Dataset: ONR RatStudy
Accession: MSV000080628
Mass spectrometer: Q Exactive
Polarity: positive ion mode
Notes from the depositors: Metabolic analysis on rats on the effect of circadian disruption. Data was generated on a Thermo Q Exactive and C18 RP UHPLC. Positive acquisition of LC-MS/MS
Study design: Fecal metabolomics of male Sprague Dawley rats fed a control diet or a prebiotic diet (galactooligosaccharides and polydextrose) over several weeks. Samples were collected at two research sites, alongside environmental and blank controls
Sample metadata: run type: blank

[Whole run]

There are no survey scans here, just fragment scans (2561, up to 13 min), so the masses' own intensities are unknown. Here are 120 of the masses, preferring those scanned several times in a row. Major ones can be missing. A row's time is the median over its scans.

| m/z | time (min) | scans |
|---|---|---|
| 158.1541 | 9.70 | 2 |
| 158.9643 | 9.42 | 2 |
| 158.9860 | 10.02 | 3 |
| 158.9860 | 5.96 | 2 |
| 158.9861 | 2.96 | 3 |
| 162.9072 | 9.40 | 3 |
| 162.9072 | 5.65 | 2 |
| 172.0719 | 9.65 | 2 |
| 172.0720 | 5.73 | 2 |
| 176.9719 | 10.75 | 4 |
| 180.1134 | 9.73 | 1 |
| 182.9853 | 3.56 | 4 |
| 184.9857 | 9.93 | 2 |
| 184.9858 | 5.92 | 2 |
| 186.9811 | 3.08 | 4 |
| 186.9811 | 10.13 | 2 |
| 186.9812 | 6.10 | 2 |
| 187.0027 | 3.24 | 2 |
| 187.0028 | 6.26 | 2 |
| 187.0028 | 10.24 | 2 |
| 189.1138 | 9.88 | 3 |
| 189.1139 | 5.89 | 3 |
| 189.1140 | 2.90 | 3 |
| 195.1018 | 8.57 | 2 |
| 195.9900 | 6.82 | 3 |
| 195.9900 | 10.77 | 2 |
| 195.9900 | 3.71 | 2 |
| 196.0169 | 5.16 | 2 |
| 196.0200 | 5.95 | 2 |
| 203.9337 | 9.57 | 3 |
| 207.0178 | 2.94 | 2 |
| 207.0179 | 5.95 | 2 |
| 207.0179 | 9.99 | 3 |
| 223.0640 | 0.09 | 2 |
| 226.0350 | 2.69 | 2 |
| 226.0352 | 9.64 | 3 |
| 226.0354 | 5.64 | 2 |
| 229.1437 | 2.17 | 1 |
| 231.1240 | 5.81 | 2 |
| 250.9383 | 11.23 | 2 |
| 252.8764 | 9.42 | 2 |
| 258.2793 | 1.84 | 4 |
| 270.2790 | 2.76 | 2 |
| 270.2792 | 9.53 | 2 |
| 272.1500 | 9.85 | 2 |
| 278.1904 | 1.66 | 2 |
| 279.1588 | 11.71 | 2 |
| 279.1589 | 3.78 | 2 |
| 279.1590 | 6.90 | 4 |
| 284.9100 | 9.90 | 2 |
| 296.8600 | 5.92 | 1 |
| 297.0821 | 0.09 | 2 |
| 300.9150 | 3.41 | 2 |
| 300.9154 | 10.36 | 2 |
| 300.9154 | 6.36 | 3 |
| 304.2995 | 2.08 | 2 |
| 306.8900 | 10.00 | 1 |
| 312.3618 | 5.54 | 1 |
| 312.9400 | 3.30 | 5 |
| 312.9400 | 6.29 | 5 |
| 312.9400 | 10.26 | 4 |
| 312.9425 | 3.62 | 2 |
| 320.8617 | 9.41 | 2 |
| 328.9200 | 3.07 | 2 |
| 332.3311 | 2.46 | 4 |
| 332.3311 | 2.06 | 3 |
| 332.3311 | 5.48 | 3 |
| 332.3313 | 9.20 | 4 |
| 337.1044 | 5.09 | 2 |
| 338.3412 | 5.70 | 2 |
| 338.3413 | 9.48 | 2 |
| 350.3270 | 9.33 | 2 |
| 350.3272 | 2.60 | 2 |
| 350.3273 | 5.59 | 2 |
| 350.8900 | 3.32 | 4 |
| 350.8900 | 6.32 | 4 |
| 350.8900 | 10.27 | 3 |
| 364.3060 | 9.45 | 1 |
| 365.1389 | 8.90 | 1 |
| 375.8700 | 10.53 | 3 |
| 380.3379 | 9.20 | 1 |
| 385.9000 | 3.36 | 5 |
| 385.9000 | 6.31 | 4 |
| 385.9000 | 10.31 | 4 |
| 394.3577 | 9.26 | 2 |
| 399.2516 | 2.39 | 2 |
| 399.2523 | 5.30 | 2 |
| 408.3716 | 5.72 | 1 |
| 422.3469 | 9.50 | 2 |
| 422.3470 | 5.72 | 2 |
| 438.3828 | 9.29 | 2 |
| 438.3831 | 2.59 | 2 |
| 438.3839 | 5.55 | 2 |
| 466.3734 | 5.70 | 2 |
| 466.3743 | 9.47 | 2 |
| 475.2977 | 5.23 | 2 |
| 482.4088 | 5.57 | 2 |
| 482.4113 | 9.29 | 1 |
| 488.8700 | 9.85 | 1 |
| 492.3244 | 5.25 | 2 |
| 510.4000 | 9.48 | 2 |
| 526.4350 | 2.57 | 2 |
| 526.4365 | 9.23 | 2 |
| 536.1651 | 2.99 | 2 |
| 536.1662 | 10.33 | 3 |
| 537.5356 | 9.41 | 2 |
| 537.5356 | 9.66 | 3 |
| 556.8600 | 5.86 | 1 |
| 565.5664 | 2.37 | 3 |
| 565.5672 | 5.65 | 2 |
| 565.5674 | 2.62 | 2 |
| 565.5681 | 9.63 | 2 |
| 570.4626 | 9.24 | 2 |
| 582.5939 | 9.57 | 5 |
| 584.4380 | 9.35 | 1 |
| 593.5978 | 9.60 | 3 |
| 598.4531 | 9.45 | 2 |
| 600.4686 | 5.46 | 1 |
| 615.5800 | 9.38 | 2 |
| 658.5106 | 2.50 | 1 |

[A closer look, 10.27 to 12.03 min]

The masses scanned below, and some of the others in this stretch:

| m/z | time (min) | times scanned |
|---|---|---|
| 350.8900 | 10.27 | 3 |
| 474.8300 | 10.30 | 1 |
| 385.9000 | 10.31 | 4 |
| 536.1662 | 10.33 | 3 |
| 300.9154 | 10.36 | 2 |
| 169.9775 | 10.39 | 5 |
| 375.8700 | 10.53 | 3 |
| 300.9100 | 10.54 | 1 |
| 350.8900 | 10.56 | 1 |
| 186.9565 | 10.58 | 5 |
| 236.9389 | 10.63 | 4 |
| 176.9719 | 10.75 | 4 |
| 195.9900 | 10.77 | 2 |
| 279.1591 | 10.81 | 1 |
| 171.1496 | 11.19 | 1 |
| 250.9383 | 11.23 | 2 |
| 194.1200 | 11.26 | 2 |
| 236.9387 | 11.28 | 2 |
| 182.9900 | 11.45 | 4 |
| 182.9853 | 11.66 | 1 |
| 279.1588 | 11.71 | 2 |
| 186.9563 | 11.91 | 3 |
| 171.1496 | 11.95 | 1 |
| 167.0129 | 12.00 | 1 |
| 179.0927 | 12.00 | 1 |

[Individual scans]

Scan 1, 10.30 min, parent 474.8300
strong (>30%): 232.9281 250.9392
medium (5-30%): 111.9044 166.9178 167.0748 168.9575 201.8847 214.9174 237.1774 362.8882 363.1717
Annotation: Likely inorganic or metal-containing ion.

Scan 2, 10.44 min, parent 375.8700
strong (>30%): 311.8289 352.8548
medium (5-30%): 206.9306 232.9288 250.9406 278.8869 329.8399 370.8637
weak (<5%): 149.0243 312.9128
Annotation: Likely inorganic or metal-containing ion.

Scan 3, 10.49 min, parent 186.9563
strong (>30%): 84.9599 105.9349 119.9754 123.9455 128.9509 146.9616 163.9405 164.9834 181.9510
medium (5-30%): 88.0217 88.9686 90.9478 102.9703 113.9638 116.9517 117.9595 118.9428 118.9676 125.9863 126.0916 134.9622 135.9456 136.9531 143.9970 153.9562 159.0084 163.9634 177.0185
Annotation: Likely inorganic or metal-containing ion.

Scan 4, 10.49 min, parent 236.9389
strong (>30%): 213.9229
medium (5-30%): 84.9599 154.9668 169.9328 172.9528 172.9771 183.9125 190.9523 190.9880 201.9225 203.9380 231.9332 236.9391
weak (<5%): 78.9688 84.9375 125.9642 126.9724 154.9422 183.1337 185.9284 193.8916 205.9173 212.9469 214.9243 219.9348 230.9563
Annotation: Likely inorganic or metal-containing ion.

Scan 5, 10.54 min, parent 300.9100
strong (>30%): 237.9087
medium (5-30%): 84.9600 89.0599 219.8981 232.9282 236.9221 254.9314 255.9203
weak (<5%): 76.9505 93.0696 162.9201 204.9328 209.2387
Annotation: Likely inorganic or metal-containing ion.

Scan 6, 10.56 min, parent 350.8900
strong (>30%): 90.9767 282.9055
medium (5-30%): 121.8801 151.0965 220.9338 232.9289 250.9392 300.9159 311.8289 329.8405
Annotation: Likely inorganic or metal-containing ion.

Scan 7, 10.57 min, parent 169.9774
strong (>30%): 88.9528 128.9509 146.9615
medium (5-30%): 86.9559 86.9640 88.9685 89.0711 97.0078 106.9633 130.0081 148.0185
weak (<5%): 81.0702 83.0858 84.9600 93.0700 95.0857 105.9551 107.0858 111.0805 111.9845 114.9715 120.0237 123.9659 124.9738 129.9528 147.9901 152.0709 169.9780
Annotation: Likely metal adduct ion.

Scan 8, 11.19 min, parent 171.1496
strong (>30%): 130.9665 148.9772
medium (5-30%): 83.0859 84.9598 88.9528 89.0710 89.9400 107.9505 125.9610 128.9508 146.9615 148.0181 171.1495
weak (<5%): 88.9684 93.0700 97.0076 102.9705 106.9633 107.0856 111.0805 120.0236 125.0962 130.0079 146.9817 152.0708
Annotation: Best ion formula, uncertain: C9H19N2O+. A better scan would help confirm this. Much of the strong signal is not assigned to this ion.

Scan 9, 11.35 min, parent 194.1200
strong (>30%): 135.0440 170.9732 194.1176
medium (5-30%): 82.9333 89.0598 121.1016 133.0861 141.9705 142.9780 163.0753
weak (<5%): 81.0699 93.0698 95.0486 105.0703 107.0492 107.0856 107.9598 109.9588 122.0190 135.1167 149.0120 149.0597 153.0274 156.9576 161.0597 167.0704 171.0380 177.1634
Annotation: Composition C11H16NO2+; not identified further.

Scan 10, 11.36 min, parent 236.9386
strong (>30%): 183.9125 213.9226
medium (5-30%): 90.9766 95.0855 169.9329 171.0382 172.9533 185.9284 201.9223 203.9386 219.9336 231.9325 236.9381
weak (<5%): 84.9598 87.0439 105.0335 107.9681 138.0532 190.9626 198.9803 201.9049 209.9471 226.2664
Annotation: Likely inorganic or metal-containing ion.

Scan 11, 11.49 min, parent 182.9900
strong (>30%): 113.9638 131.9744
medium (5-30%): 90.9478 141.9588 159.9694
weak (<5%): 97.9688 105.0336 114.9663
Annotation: Likely inorganic or metal-containing ion.

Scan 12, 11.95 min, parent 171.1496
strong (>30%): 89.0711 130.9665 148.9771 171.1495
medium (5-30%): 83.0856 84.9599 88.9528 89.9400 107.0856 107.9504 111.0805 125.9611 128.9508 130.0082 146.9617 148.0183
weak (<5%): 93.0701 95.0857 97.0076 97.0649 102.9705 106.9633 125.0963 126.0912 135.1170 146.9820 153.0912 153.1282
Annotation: Best ion formula, uncertain: C9H19N2O+. Much of the strong signal is not assigned to this ion.

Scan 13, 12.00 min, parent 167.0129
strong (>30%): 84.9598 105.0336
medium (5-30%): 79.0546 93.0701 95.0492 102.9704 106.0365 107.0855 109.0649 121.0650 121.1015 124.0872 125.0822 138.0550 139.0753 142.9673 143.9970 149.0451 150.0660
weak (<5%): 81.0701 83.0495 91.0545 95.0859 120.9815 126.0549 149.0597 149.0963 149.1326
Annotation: Likely inorganic or metal-containing ion. A better scan would help confirm this.

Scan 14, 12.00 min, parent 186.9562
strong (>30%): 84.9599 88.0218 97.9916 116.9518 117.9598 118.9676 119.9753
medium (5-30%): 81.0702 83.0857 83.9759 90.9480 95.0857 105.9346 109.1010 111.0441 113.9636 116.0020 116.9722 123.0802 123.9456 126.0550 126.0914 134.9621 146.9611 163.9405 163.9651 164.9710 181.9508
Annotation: Likely inorganic or metal-containing ion. A better scan would help confirm this.

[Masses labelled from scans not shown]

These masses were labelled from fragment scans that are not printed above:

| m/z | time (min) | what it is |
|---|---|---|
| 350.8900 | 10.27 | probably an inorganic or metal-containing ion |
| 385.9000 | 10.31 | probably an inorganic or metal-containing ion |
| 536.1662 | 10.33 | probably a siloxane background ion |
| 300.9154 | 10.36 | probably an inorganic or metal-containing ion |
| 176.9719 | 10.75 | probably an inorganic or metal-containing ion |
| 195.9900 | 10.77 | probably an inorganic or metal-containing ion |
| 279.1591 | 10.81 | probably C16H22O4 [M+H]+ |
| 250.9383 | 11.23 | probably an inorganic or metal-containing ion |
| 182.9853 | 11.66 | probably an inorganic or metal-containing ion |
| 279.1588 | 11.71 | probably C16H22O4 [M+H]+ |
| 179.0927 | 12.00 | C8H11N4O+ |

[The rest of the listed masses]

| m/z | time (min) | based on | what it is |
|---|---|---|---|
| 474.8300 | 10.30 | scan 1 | probably an inorganic or metal-containing ion |
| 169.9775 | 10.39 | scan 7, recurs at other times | probably a metal adduct ion (perhaps background, or a peak's tail) |
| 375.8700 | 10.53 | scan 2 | probably an inorganic or metal-containing ion |
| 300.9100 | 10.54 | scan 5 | probably an inorganic or metal-containing ion |
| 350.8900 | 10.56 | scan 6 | probably an inorganic or metal-containing ion |
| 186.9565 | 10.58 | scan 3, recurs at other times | probably an inorganic or metal-containing ion (perhaps background, or a peak's tail) |
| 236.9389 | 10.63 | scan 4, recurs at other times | probably an inorganic or metal-containing ion (perhaps background, or a peak's tail) |
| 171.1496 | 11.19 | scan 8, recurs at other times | tentatively C9H19N2O+ (the spectrum may be mixed) (perhaps background, or a peak's tail) |
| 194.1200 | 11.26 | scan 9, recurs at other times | probably C11H16NO2+ (perhaps background, or a peak's tail) |
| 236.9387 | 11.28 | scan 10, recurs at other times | probably an inorganic or metal-containing ion (perhaps background, or a peak's tail) |
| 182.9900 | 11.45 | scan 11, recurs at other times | probably an inorganic or metal-containing ion (perhaps background, or a peak's tail) |
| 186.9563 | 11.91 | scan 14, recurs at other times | probably an inorganic or metal-containing ion (perhaps background, or a peak's tail) |
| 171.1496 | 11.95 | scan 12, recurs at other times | tentatively C9H19N2O+ (the spectrum may be mixed) (perhaps background, or a peak's tail) |
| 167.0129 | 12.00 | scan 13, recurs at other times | probably an inorganic or metal-containing ion (perhaps background, or a peak's tail) |